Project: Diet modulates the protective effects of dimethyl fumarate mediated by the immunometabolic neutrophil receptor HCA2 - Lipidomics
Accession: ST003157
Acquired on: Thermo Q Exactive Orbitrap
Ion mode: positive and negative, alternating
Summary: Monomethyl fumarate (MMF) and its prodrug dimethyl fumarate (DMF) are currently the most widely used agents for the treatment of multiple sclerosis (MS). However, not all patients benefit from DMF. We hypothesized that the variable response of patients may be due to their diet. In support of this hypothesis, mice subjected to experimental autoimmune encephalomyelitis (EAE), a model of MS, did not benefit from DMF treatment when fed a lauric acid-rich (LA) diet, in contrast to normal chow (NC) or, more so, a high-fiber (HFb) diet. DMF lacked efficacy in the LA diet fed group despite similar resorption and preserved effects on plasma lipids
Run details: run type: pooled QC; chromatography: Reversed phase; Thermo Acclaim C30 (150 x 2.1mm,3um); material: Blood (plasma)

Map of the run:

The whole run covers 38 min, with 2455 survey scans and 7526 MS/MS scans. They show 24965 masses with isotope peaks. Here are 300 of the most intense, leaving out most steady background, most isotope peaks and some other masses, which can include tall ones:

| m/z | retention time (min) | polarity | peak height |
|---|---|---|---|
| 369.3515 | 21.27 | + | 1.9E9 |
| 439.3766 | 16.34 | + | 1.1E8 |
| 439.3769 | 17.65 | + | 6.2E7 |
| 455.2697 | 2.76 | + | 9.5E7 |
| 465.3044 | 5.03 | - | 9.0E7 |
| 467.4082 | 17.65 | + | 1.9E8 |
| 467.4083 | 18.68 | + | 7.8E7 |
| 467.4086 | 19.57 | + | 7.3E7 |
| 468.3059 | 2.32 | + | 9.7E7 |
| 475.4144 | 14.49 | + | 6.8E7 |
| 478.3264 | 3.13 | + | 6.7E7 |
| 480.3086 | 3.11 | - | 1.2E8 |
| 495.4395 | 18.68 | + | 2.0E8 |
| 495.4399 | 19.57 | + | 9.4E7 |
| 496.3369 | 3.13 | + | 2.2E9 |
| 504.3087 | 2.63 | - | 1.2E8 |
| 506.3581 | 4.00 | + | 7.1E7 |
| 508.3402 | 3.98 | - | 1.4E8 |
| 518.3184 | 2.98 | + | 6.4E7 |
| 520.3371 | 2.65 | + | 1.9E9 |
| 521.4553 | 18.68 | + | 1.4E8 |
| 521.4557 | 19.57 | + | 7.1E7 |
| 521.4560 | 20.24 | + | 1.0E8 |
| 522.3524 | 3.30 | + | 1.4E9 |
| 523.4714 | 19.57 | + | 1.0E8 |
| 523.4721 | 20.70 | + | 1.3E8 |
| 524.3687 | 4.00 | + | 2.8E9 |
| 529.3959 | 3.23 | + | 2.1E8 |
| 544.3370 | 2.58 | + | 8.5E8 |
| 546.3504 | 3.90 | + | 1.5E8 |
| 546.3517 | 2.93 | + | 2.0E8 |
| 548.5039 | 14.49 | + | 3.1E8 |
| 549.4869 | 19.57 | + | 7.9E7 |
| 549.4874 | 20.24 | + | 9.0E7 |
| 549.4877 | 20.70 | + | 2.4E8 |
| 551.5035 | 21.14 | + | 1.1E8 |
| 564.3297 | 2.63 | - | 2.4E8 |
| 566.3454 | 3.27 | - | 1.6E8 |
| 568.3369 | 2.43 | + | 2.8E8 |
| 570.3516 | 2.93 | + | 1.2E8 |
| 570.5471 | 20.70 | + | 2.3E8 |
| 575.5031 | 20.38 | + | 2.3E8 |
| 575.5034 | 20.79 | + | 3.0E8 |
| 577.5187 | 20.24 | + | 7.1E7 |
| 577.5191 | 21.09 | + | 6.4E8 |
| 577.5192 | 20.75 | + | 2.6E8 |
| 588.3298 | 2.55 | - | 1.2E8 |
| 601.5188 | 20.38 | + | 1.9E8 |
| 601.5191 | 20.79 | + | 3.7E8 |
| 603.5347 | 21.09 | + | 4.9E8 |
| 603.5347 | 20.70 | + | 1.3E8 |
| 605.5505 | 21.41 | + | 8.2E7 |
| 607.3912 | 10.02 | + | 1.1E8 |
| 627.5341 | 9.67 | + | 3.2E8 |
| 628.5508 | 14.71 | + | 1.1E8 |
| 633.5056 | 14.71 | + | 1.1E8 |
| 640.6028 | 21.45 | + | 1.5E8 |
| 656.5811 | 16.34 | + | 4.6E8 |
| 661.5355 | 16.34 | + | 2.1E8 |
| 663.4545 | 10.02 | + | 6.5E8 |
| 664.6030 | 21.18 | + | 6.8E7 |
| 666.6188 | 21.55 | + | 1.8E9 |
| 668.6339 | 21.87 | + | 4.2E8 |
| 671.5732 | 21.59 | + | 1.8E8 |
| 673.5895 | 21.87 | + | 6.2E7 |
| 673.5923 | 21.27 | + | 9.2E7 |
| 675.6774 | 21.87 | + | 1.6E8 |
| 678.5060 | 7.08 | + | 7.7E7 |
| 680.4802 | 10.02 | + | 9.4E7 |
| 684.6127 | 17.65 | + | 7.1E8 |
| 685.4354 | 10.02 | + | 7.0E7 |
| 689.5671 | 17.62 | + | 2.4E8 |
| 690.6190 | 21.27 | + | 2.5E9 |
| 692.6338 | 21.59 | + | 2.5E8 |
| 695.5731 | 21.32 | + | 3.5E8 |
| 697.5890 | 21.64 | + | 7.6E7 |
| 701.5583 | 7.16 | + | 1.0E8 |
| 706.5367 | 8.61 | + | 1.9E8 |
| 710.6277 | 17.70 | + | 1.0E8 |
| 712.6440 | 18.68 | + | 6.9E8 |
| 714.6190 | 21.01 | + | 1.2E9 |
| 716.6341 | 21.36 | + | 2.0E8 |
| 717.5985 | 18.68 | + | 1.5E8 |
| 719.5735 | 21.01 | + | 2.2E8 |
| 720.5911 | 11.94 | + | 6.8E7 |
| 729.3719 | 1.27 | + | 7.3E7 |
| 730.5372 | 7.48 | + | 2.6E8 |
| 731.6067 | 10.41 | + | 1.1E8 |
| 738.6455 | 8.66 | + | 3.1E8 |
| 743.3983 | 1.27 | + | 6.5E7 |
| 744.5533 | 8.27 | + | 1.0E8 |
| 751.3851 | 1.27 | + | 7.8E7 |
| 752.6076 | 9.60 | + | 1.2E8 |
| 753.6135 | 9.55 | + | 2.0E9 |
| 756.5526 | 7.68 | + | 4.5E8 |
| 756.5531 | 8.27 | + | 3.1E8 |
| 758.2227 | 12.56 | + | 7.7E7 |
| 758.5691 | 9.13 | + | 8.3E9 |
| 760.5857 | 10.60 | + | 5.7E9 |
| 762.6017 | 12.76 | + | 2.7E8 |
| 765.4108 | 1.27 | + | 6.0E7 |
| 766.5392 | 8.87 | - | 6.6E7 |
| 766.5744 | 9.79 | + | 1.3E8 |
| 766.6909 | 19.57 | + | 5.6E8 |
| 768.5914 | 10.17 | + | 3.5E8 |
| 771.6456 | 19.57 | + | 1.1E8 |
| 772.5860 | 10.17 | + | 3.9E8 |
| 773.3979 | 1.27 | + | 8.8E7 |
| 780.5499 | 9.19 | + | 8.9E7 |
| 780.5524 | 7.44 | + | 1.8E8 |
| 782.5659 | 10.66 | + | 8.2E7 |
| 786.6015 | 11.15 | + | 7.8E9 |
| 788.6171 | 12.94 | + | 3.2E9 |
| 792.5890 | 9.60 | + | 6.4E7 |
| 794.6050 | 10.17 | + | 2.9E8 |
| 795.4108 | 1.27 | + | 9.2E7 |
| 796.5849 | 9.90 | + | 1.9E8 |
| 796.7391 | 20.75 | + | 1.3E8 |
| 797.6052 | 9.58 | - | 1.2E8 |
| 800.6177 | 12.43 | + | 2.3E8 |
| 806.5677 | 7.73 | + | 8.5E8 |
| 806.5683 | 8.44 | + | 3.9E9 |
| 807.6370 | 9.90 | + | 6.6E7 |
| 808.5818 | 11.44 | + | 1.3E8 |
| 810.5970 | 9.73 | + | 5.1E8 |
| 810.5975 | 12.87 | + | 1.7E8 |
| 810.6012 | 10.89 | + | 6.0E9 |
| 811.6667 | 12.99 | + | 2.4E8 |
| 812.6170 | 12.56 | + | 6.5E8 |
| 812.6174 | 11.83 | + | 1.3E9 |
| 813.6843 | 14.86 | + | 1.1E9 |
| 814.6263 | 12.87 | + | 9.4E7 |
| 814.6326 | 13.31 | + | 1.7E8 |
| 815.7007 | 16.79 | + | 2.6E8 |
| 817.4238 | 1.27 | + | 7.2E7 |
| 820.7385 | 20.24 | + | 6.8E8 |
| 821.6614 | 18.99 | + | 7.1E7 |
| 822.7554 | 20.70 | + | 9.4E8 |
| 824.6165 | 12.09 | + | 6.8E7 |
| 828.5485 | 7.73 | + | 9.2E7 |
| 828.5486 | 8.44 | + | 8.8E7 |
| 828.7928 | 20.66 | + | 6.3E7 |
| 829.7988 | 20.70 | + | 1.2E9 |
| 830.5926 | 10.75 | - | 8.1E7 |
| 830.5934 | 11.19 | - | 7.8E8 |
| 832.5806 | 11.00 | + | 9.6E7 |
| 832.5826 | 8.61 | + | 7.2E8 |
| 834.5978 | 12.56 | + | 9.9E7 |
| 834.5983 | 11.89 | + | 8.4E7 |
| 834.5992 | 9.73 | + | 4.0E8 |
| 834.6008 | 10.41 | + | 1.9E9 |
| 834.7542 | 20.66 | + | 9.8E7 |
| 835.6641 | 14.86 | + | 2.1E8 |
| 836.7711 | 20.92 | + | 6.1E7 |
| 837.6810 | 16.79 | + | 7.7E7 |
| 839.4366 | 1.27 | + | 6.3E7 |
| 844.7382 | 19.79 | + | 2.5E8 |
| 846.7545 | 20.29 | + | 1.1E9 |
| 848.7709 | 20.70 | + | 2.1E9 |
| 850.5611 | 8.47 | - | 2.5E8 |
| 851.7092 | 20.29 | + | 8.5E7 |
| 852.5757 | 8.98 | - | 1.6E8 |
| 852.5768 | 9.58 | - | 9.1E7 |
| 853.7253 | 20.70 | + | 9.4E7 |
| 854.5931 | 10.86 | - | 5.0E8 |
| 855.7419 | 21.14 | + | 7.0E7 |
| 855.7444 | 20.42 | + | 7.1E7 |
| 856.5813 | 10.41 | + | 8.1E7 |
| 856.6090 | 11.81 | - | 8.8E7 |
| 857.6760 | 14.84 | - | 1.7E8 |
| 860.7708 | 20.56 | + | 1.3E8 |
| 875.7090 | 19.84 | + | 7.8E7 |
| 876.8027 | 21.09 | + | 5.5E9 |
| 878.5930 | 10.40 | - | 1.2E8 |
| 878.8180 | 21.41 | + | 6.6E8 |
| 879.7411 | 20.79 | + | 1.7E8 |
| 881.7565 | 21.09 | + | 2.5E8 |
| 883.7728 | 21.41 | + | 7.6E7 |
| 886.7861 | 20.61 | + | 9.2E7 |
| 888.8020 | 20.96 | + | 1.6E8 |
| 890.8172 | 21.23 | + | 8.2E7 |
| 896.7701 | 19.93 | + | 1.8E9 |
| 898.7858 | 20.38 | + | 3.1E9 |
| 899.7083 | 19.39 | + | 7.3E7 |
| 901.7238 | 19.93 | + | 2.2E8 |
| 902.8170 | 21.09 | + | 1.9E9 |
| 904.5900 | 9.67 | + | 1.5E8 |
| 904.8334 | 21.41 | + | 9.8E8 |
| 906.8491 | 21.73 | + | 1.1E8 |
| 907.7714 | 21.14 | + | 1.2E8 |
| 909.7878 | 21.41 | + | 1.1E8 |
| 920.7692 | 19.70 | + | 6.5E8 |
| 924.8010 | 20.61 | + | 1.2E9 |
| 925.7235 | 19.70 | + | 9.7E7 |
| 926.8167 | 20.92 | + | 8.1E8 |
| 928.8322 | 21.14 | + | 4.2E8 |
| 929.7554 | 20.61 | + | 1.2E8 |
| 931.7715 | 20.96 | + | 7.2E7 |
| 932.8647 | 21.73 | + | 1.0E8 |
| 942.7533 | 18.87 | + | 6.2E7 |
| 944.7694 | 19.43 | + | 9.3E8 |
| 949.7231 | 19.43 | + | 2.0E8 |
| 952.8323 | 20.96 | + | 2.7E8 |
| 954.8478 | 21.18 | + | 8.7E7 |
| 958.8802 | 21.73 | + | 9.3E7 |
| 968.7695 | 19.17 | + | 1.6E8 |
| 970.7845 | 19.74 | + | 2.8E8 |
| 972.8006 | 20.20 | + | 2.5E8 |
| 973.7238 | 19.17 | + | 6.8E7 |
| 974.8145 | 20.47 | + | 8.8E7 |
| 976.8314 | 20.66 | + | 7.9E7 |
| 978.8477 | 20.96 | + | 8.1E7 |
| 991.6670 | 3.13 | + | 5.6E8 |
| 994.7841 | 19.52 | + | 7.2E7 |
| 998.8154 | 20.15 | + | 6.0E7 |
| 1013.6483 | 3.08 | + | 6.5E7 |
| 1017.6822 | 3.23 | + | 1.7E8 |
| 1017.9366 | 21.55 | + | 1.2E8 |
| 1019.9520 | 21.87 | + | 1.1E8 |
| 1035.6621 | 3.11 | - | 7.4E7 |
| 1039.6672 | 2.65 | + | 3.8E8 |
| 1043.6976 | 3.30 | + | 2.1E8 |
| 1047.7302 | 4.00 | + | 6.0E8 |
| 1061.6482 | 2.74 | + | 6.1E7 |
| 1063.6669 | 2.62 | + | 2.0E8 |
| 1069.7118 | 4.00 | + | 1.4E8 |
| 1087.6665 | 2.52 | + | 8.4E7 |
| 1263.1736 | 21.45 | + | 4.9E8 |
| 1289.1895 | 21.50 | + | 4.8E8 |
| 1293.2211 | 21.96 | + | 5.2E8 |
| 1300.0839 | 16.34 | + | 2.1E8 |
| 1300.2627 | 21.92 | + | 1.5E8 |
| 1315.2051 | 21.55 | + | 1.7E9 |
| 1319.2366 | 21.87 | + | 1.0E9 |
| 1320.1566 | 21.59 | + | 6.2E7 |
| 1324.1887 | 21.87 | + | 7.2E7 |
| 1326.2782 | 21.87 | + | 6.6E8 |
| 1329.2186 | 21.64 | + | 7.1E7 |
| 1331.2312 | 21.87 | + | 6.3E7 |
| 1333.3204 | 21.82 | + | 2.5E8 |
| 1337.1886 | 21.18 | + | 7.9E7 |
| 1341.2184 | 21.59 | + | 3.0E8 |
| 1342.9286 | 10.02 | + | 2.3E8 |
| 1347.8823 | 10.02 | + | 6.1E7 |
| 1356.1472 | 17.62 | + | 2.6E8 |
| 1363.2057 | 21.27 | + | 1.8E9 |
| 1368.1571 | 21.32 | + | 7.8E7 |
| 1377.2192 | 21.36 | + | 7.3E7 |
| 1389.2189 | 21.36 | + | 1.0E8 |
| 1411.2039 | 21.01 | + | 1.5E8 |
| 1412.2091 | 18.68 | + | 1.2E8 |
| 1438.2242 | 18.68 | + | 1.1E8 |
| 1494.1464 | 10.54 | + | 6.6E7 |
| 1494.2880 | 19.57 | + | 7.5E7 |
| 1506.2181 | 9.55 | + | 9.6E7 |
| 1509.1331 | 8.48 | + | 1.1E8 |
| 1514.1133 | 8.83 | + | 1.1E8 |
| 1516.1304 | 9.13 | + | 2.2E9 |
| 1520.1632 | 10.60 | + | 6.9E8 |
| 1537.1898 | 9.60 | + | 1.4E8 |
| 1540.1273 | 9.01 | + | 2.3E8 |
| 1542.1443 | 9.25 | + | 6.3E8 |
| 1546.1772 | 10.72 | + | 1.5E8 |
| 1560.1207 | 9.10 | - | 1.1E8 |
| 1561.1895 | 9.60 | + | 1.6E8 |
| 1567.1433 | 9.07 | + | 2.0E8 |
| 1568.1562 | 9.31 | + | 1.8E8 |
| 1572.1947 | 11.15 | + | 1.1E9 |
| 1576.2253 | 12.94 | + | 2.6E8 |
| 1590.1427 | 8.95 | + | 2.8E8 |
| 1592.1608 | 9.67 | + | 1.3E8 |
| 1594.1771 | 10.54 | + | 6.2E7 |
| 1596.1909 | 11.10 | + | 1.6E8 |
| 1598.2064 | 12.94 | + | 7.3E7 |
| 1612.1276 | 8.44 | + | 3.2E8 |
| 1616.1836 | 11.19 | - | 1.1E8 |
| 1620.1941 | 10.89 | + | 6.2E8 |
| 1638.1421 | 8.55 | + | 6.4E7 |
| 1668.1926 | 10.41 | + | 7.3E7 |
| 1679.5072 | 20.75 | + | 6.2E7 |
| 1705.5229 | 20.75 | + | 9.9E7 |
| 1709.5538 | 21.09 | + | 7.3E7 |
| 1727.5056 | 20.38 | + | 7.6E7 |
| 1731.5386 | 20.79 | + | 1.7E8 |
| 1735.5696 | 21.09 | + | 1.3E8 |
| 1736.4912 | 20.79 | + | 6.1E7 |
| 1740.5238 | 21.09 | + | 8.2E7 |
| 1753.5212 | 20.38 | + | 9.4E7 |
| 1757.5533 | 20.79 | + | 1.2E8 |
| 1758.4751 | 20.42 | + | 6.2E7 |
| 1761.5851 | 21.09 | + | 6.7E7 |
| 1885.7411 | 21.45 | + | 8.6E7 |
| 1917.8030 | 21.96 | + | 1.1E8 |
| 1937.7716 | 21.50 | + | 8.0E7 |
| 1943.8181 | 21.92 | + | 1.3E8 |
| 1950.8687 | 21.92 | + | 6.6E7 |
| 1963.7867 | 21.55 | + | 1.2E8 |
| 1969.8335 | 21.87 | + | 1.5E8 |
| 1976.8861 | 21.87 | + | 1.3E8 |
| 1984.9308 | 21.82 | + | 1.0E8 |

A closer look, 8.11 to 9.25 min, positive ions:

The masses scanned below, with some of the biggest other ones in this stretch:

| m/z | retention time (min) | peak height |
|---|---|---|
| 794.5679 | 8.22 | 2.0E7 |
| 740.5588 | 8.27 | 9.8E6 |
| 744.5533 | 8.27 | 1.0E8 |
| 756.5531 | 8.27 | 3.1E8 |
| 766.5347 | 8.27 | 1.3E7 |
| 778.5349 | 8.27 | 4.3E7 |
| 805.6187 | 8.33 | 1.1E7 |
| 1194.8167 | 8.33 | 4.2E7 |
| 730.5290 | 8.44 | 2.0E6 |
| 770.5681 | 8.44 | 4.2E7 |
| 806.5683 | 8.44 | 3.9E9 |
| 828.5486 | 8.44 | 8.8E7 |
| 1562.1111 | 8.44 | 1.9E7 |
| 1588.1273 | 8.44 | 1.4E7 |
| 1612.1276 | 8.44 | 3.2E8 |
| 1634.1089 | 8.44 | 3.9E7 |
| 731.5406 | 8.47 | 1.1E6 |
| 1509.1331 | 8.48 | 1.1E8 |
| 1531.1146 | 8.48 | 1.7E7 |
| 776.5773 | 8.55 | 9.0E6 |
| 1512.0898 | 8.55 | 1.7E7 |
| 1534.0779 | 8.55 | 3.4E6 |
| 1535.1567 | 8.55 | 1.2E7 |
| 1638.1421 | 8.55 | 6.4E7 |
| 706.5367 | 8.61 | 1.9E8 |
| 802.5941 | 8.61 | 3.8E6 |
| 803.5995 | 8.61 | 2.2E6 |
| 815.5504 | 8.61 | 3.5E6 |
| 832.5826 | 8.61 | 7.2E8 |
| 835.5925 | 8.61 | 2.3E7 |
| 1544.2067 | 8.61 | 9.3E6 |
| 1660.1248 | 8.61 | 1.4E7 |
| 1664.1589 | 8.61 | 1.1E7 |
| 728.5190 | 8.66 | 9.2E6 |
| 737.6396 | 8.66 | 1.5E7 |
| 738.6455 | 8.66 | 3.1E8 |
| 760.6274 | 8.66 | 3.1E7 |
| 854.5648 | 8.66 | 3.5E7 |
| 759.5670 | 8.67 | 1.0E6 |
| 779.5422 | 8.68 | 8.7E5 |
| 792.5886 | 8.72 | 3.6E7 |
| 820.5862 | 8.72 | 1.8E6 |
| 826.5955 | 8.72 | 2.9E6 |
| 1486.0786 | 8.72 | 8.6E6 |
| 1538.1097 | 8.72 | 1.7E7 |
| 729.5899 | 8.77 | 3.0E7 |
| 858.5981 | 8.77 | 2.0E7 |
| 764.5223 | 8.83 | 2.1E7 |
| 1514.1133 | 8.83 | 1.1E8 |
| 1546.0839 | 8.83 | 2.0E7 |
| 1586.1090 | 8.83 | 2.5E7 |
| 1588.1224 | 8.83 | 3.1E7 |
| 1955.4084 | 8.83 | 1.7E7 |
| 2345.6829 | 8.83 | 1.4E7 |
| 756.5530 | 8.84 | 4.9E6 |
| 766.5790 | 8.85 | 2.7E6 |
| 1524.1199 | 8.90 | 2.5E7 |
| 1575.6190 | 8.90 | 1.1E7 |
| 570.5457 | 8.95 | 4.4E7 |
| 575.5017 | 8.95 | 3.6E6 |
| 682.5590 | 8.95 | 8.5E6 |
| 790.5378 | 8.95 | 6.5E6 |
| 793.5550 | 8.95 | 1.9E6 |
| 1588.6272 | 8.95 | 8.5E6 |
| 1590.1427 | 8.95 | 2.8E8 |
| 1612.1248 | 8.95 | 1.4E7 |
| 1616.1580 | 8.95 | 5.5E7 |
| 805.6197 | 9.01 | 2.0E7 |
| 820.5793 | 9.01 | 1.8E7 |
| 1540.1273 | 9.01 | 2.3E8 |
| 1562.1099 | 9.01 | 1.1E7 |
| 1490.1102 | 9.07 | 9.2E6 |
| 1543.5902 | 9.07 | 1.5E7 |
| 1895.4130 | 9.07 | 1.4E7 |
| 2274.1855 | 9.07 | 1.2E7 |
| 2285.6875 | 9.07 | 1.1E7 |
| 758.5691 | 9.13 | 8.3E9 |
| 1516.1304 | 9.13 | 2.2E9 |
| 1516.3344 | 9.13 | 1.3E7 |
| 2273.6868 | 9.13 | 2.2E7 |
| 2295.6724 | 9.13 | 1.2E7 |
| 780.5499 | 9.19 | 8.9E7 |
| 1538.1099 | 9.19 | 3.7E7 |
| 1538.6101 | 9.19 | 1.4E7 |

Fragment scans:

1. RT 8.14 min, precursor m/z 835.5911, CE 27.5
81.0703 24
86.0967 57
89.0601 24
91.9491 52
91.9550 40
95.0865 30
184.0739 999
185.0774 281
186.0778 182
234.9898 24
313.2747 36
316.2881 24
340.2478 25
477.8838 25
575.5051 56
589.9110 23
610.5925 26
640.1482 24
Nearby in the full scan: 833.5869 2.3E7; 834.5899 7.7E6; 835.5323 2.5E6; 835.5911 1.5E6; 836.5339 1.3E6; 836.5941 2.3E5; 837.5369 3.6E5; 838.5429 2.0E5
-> Best ion formula, uncertain: C47H84N2O8P+. The spectrum may be mixed.
Assigned peaks: 86.0967 C5H12N+ | 184.0739 C5H15NO4P+

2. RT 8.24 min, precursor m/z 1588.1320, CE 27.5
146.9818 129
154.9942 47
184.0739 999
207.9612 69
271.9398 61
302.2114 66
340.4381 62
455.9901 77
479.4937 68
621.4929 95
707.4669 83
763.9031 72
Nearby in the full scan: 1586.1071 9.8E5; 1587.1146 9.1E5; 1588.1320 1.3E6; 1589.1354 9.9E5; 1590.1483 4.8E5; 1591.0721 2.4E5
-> Best ion formula, uncertain: C90H161N2O16P2+.
Assigned peaks: 184.0739 C5H15NO4P+ | 302.2114 C19H28NO2+ | 479.4937 C31H63N2O+

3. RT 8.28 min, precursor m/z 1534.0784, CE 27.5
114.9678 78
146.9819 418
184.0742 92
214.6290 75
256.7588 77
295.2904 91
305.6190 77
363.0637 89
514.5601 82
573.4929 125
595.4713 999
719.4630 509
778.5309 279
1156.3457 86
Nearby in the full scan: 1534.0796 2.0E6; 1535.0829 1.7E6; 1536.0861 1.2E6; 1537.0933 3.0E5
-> Best ion formula, uncertain: C84H156N2NaO16P2+. This ion alone may not settle the call. Some main peaks are unassigned, so the spectrum may be mixed.

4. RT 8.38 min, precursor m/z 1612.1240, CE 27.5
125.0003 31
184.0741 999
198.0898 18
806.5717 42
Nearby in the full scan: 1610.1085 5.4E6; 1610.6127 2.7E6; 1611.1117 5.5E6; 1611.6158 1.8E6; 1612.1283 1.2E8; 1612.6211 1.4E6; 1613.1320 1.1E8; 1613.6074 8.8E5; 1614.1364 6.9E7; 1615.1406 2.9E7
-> Tentatively the lipid PC 38:6 (C46H80NO8P, [2M+H]+). This ion alone may not settle the call. Estimated probability 0.62.
Assigned peaks: 184.0741 C5H15NO4P+

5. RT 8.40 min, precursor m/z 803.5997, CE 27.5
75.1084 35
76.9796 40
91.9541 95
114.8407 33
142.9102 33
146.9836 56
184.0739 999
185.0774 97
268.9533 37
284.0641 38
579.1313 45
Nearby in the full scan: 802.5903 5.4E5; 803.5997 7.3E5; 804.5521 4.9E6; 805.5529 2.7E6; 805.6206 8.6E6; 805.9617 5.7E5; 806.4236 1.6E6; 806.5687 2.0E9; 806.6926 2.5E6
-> Likely the lipid PC 36:2;O (C44H84NO9P, [M+H]+). The selected precursor is its M+1 isotope peak. Estimated probability 0.83.

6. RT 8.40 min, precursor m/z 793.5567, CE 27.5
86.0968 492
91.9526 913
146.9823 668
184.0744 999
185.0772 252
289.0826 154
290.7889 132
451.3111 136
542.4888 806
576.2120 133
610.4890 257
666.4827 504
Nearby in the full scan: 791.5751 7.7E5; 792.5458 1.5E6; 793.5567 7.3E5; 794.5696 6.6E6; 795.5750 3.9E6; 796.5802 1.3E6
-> Best ion formula, uncertain: C45H79NO8P+.

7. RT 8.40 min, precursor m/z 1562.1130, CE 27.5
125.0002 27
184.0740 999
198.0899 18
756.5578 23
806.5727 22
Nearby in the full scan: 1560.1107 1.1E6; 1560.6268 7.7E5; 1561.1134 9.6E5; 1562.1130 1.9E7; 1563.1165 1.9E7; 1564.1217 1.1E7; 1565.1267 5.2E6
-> Best ion formula, uncertain: C86H160N2NaO16P2+.

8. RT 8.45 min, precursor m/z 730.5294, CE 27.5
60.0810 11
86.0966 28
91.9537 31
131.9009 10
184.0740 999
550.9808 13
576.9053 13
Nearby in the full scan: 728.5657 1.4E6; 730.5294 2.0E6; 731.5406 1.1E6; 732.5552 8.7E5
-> Best ion formula, uncertain: C38H76NNaO8P+. The selected precursor is its M+2 isotope peak. Estimated probability 0.59.

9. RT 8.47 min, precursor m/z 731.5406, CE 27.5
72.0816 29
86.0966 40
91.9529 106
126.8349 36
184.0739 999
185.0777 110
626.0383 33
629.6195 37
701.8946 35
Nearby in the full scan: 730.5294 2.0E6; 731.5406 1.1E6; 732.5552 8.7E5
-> Likely formula C40H76NO8P ([M+H]+, ion C40H77NO8P+). Estimated probability 0.88. Likely class: Glycerophospholipids. The selected precursor is its M+1 isotope peak.

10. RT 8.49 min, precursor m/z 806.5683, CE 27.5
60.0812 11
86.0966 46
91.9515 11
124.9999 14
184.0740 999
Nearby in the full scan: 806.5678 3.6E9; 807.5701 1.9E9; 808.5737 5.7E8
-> Appears at about the same time as scan 4, and the two masses fit one molecule, C46H80NO8P, as [2M+H]+ there and [M+H]+ here. [M+H]+ of PC 38:6, C46H80NO8P (rule-based lipid annotation).
Assigned peaks: 86.0966 C5H12N+ | 184.0740 C5H15NO4P+

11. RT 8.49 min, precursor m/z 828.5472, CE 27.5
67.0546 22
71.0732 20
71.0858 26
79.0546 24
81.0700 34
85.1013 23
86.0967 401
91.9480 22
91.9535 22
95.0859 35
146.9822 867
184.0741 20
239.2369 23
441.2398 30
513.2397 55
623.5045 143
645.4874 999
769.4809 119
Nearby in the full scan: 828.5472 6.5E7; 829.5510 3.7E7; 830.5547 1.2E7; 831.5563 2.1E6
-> Elutes with scan 10, and the two masses fit one molecule, C46H80NO8P, as [M+H]+ there and [M+Na]+ here. The ion is then C46H80NNaO8P+.
Assigned peaks: 86.0967 C5H12N+ | 146.9822 C2H5NaO4P+ | 513.2397 C27H39NaO6P+ | 769.4809 C43H71NaO8P+

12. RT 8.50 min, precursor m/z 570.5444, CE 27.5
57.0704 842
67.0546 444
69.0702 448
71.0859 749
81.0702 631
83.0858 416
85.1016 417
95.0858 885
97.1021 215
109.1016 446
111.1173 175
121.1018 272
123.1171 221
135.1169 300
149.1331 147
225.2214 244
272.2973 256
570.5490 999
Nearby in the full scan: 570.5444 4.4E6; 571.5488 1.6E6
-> Formula candidates: C35H72NO4+ 0.88. Assuming C35H72NO4+: fragments: 272.2973 C17H38NO+, 225.2214 C15H29O+, 149.1331 C11H17+, 135.1169 C10H15+, 123.1171 C9H15+, 121.1018 C9H13+, 111.1173 C8H15+, 109.1016 C8H13+, 97.1021 C7H13+, 95.0858 C7H11+, 85.1016 C6H13+, 83.0858 C6H11+, 81.0702 C6H9+, 71.0859 C5H11+, 69.0702 C5H9+, 67.0546 C5H7+, 57.0704 C4H9+.

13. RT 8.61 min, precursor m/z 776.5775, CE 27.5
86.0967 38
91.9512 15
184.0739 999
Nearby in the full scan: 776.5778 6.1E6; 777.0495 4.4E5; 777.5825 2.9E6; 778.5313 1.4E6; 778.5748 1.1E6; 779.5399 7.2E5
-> Tentatively the lipid PC 34:1;O (C42H82NO9P, [M+H]+). Estimated probability 0.67.
Assigned peaks: 184.0739 C5H15NO4P+

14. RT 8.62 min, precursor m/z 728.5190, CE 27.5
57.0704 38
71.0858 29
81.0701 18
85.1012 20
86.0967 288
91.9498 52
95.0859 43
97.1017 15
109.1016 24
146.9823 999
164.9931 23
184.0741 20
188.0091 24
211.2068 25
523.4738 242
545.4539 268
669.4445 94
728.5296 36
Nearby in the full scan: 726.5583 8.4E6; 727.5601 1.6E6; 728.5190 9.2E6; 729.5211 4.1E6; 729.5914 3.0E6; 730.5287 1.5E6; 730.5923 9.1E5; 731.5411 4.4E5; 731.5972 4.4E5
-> Likely formula C38H76NO8P ([M+Na]+, ion C38H76NNaO8P+). Estimated probability 0.92. Likely class: Glycerophospholipids.
Assigned peaks: 86.0967 C5H12N+ | 95.0859 C7H11+ | 146.9823 C2H5NaO4P+ | 669.4445 C35H67NaO8P+ | 728.5296 C38H76NNaO8P+ precursor

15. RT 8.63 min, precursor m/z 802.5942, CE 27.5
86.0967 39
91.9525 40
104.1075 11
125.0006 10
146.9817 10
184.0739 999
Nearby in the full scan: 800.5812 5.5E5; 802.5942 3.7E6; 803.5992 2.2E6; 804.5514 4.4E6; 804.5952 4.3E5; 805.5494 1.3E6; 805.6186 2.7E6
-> Likely the lipid PC 36:2;O (C44H84NO9P, [M+H]+). A better scan would help confirm this. Estimated probability 0.86.
Assigned peaks: 184.0739 C5H15NO4P+

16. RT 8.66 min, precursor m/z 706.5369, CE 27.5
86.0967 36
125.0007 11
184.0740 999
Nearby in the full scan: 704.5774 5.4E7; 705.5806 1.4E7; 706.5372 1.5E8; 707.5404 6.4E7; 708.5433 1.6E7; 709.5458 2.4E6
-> Appears at about the same time as scan 14, and together they fit one molecule, C38H76NO8P, as [M+Na]+ there and [M+H]+ here. Lipid PC 30:0 (C38H76NO8P, [M+H]+); chains and positions are not fixed. Estimated probability 0.93.
Assigned peaks: 184.0740 C5H15NO4P+

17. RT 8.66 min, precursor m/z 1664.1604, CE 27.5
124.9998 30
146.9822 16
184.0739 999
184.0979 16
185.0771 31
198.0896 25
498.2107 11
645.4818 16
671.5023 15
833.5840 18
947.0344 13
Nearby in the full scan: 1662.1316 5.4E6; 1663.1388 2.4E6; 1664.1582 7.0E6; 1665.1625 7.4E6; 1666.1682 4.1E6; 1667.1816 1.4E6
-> Lipid PC 40:7 (C48H82NO8P, [2M+H]+); chains and positions are not fixed. This ion alone may not settle the call. Estimated probability 0.91.
Assigned peaks: 184.0739 C5H15NO4P+

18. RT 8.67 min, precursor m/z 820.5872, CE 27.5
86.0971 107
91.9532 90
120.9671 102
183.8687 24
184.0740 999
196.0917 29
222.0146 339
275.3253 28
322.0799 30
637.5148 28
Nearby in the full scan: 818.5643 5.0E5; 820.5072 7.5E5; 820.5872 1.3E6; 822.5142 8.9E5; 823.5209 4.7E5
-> Best ion formula, uncertain: C45H84NNaO8P+. This ion alone may not settle the call. Estimated probability 0.51.
Assigned peaks: 86.0971 C5H12N+ | 222.0146 C4H10NNaO6P+

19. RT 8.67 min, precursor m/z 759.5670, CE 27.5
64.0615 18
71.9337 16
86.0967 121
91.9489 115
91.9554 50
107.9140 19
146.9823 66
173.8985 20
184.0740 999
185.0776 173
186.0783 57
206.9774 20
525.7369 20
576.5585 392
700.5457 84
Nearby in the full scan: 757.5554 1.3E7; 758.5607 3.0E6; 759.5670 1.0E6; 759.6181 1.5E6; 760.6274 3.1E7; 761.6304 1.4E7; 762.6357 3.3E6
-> Tentatively the lipid PC 34:2 (C42H80NO8P, [M+H]+). The selected precursor is its M+1 isotope peak. Estimated probability 0.57. The spectrum may be mixed.

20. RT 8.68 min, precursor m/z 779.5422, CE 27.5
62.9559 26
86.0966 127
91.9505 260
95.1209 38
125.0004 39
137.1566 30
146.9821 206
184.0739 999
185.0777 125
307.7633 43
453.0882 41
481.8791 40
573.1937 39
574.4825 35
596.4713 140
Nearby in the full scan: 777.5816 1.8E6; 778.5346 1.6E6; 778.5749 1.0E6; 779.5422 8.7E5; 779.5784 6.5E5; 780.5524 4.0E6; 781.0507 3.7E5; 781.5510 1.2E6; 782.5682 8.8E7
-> Likely the lipid PC 36:6 (C44H76NO8P, [M+H]+). The selected precursor is its M+1 isotope peak. Estimated probability 0.87.

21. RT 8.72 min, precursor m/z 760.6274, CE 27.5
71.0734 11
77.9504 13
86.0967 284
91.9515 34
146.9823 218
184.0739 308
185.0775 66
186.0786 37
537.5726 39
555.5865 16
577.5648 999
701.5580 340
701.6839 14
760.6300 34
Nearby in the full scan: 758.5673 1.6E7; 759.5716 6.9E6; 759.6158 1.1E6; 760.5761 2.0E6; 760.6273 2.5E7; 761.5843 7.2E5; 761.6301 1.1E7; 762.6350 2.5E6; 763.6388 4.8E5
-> Best ion formula, uncertain: C43H87NO7P+. A better scan would help confirm this.

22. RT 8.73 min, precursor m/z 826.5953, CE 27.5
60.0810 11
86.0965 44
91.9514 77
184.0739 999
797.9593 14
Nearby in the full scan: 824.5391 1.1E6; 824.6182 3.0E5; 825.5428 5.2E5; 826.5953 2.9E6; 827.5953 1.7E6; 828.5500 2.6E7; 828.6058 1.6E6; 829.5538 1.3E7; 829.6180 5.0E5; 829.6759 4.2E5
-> Likely the lipid PC 38:4;O (C46H84NO9P, [M+H]+). A better scan would help confirm this. Estimated probability 0.74.
Assigned peaks: 86.0965 C5H12N+ | 184.0739 C5H15NO4P+

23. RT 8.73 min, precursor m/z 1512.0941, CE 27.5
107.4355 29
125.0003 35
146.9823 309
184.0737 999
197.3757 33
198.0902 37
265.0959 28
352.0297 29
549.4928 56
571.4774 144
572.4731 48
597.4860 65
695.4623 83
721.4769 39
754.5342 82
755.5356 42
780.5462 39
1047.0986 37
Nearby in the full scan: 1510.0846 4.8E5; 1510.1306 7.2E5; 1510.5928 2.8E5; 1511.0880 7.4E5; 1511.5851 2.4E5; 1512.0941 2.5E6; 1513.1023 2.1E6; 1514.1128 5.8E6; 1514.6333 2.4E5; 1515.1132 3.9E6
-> Likely the lipid PC 34:3 (C42H78NO8P, [2M+H]+). This ion alone may not settle the call. Estimated probability 0.77.
Assigned peaks: 184.0737 C5H15NO4P+

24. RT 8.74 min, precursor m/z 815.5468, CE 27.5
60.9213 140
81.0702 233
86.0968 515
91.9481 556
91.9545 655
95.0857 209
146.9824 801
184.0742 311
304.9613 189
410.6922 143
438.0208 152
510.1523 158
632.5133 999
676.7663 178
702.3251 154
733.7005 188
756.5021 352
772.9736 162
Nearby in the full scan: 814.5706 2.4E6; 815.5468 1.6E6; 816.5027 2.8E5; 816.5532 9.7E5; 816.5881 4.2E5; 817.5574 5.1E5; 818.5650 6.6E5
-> Small ions: 95.0857 C7H11+, 86.0968 C5H12N+, 81.0702 C6H9+.

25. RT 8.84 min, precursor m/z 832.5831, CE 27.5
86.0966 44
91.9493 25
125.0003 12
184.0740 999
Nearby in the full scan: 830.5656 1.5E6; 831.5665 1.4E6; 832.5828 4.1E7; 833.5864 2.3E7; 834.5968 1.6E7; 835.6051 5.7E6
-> Comes out with scan 17, and the two masses fit one molecule, C48H82NO8P, as [2M+H]+ there and [M+H]+ here. That would make the ion C48H83NO8P+.
Assigned peaks: 86.0966 C5H12N+ | 184.0740 C5H15NO4P+

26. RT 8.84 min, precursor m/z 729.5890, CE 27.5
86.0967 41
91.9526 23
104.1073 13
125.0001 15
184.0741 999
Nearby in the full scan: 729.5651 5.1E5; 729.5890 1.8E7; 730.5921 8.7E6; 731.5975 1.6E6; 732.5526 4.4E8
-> Lipid: SM 36:2;O2 (C41H81N2O6P, [M+H]+).
Assigned peaks: 86.0967 C5H12N+ | 184.0741 C5H15NO4P+

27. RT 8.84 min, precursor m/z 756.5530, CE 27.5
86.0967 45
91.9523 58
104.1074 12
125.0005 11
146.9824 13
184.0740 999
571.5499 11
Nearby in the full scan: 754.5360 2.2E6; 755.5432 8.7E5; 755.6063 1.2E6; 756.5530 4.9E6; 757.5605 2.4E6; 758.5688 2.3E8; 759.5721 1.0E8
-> Level 3: PC 34:3 | C42H78NO8P | [M+H]+.
Assigned peaks: 86.0967 C5H12N+ | 184.0740 C5H15NO4P+

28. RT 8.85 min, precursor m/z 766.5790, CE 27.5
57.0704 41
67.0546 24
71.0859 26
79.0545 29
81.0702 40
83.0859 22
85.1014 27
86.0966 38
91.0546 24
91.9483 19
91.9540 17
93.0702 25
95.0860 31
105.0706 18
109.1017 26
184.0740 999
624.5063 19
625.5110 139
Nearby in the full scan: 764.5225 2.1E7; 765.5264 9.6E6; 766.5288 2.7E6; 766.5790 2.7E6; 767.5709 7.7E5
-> The ion is C44H81NO7P+. Estimated probability 1.00. Likely class: Glycerophospholipids.
Assigned peaks: 57.0704 C4H9+ | 81.0702 C6H9+ | 184.0740 C5H15NO4P+

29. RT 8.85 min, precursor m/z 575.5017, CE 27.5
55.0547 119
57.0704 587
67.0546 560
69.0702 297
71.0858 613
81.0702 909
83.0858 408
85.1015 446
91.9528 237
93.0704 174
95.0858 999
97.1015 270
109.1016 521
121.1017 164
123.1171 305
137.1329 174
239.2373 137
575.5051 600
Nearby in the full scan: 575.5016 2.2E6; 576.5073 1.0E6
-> Likely formula C37H68O5 ([M+H-H2O]+, ion C37H67O4+). Estimated probability 0.95. Likely class: Glycerolipids.
Assigned peaks: 55.0547 C4H7+ | 57.0704 C4H9+ | 67.0546 C5H7+ | 69.0702 C5H9+ | 71.0858 C5H11+ | 81.0702 C6H9+ | 83.0858 C6H11+ | 85.1015 C6H13+ | 93.0704 C7H9+ | 95.0858 C7H11+ | 97.1015 C7H13+ | 109.1016 C8H13+ | 121.1017 C9H13+ | 123.1171 C9H15+ | 137.1329 C10H17+ | 239.2373 C16H31O+ | 575.5051 C37H67O4+ precursor

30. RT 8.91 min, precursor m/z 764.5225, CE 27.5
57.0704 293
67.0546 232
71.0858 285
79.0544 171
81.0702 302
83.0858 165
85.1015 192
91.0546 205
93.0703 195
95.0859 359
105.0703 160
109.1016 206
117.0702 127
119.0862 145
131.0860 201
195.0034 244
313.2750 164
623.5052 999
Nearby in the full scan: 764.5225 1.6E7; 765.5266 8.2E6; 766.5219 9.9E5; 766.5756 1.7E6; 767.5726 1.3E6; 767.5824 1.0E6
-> phosphatidylethanolamine; PE 38:6; C43H74NO8P; [M+H]+. Only the total of carbons and double bonds is known.
Assigned peaks: 57.0704 C4H9+ | 67.0546 C5H7+ | 71.0858 C5H11+ | 79.0544 C6H7+ | 81.0702 C6H9+ | 83.0858 C6H11+ | 85.1015 C6H13+ | 91.0546 C7H7+ | 93.0703 C7H9+ | 95.0859 C7H11+ | 105.0703 C8H9+ | 109.1016 C8H13+ | 117.0702 C9H9+ | 119.0862 C9H11+ | 131.0860 C10H11+ | 313.2750 C19H37O3+ | 623.5052 C41H67O4+

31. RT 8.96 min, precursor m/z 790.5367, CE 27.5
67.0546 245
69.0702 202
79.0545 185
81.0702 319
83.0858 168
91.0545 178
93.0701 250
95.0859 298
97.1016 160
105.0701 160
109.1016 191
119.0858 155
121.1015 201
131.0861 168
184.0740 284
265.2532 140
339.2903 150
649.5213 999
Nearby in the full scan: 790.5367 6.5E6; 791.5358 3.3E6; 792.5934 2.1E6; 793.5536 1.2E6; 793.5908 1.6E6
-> The ion is C45H77NO8P+. Estimated probability 1.00. Likely class: Glycerophospholipids.
Assigned peaks: 67.0546 C5H7+ | 69.0702 C5H9+ | 79.0545 C6H7+ | 81.0702 C6H9+ | 83.0858 C6H11+ | 91.0545 C7H7+ | 93.0701 C7H9+ | 95.0859 C7H11+ | 97.1016 C7H13+ | 105.0701 C8H9+ | 109.1016 C8H13+ | 119.0858 C9H11+ | 121.1015 C9H13+ | 131.0861 C10H11+ | 184.0740 C5H15NO4P+ | 265.2532 C18H33O+ | 339.2903 C21H39O3+ | 649.5213 C43H69O4+

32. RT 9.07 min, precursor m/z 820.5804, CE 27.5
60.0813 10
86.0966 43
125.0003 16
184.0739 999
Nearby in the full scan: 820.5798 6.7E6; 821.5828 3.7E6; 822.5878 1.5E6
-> Likely formula C47H82NO8P ([M+H]+, ion C47H83NO8P+). Estimated probability 0.97. Likely class: Glycerophospholipids.
Assigned peaks: 86.0966 C5H12N+ | 184.0739 C5H15NO4P+

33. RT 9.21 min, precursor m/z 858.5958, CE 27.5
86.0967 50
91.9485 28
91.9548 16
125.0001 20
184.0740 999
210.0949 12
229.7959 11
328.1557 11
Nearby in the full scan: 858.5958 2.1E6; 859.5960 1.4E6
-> Likely formula C50H84NO8P ([M+H]+, ion C50H85NO8P+). Estimated probability 0.98. Likely class: Glycerophospholipids.
Assigned peaks: 86.0967 C5H12N+ | 184.0740 C5H15NO4P+

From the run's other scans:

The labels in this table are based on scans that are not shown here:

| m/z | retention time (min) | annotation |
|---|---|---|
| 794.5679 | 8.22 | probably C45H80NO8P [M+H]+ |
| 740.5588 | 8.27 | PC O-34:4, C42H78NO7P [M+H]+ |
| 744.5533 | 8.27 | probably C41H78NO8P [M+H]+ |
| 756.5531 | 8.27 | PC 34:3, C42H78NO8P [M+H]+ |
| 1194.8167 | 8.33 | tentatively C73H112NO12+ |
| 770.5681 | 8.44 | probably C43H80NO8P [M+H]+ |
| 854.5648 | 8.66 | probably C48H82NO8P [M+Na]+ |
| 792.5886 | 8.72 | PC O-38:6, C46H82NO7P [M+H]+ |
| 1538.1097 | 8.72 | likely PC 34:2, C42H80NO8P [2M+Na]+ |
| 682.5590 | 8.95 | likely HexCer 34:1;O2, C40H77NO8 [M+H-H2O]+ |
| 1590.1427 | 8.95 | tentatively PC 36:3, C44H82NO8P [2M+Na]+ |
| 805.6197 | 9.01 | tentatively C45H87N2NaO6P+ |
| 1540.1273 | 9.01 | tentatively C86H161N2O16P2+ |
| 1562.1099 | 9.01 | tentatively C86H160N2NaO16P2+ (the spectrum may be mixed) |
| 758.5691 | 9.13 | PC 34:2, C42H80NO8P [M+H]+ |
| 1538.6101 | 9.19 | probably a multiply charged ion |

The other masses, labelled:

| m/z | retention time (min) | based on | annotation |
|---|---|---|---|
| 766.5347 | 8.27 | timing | probably [M+Na]+ of the molecule that gives 744.5533 (C41H78NO8P) |
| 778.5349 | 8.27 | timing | probably [M+Na]+ of the molecule that gives 756.5531 (PC 34:3) |
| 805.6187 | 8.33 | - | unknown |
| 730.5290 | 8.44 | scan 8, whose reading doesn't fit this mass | unknown |
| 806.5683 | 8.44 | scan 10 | PC 38:6, C46H80NO8P [M+H]+ |
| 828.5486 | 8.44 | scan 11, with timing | probably [M+Na]+ of the molecule that gives 806.5683 (PC 38:6) |
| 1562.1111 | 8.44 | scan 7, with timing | probably [2M+Na]+ of the molecule that gives 770.5681 (C43H80NO8P) |
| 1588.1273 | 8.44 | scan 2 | tentatively C90H161N2O16P2+ |
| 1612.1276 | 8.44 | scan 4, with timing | probably [2M+H]+ of the molecule that gives 806.5683 (PC 38:6) |
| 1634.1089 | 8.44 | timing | probably [2M+Na]+ of the molecule that gives 806.5683 (PC 38:6) |
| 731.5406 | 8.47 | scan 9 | perhaps an isotope peak of C40H77NO8P+ |
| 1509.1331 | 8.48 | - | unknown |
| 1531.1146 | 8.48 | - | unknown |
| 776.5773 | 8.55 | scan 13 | tentatively PC 34:1;O, C42H82NO9P [M+H]+ |
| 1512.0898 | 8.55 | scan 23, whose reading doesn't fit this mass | unknown |
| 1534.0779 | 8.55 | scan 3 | tentatively C84H156N2NaO16P2+ (the spectrum may be mixed) |
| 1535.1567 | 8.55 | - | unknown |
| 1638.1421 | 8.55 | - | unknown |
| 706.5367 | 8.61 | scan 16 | PC 30:0, C38H76NO8P [M+H]+ |
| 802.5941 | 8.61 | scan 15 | likely PC 36:2;O, C44H84NO9P [M+H]+ |
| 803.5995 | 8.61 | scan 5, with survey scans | probably an isotope peak of 802.5941 |
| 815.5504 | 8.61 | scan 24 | unknown |
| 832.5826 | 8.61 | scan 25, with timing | probably [M+H]+ of the molecule that gives 1664.1589 (likely PC 40:7) |
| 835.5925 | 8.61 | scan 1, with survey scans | probably an isotope peak of 832.5826, and not the ion that its scan alone suggests |
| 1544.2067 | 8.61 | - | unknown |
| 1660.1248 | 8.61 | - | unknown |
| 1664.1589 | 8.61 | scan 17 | likely PC 40:7, C48H82NO8P [2M+H]+ |
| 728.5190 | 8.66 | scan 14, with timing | probably [M+Na]+ of the molecule that gives 706.5367 (PC 30:0) |
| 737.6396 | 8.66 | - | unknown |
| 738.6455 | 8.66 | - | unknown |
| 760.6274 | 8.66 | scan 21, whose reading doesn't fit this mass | unknown |
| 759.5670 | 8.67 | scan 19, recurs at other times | perhaps an isotope peak of C42H81NO8P+ (perhaps background, or a peak's tail) |
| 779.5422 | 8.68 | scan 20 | perhaps an isotope peak of C44H77NO8P+ |
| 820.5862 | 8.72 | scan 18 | tentatively C45H84NNaO8P+ |
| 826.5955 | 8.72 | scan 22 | likely PC 38:4;O, C46H84NO9P [M+H]+ |
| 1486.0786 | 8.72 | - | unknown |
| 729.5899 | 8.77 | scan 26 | SM 36:2;O2, C41H81N2O6P [M+H]+ |
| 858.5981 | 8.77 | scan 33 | probably C50H84NO8P [M+H]+ |
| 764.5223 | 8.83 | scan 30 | PE 38:6, C43H74NO8P [M+H]+ |
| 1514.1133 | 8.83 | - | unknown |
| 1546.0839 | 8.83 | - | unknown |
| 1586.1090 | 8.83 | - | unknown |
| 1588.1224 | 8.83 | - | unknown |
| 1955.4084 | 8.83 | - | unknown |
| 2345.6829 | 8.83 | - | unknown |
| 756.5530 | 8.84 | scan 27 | PC 34:3, C42H78NO8P [M+H]+ |
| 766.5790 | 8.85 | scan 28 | C44H81NO7P+ |
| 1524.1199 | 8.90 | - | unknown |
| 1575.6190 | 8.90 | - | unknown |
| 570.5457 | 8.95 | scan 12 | unknown |
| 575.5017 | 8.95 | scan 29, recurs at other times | probably C37H68O5 [M+H-H2O]+ (perhaps background, or a peak's tail) |
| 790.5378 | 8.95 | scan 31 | C45H77NO8P+ |
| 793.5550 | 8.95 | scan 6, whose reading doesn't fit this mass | unknown |
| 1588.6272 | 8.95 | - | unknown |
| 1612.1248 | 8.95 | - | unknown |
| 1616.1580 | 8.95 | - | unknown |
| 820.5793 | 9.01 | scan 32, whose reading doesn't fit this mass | unknown |
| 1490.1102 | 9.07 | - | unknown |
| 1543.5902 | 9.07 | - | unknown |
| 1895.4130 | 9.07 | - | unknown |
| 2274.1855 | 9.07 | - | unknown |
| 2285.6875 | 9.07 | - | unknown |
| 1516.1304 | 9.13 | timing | probably [2M+H]+ of the molecule that gives 758.5691 (PC 34:2) |
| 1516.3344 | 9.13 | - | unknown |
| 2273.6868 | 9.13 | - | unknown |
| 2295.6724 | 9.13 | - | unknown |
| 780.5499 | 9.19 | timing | probably [M+Na]+ of the molecule that gives 758.5691 (PC 34:2) |
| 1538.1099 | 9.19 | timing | probably [2M+Na]+ of the molecule that gives 758.5691 (PC 34:2) |

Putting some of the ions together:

- At 8.27 min, 2 masses probably come from one molecule, PC 34:3 (C42H78NO8P): 756.5531 [M+H]+ and 778.5349 [M+Na]+.
- At 8.27 min, 2 masses probably come from one molecule, C41H78NO8P: 744.5533 [M+H]+ and 766.5347 [M+Na]+.
- At 8.44 min, 4 masses probably come from one molecule, PC 38:6 (C46H80NO8P): 806.5683 [M+H]+, 828.5486 [M+Na]+, 1612.1276 [2M+H]+ and 1634.1089 [2M+Na]+.
- At 8.44 min, 2 masses probably come from one molecule, C43H80NO8P: 770.5681 [M+H]+ and 1562.1111 [2M+Na]+.
- At 8.61 min, 2 masses probably come from one molecule, PC 30:0 (C38H76NO8P): 706.5367 [M+H]+ and 728.5190 [M+Na]+.
- At 8.61 min, 2 masses probably come from one molecule, likely PC 40:7 (C48H82NO8P): 1664.1589 [2M+H]+ and 832.5826 [M+H]+.
- At 9.13 min, 4 masses probably come from one molecule, PC 34:2 (C42H80NO8P): 758.5691 [M+H]+, 780.5499 [M+Na]+, 1516.1304 [2M+H]+ and 1538.1099 [2M+Na]+.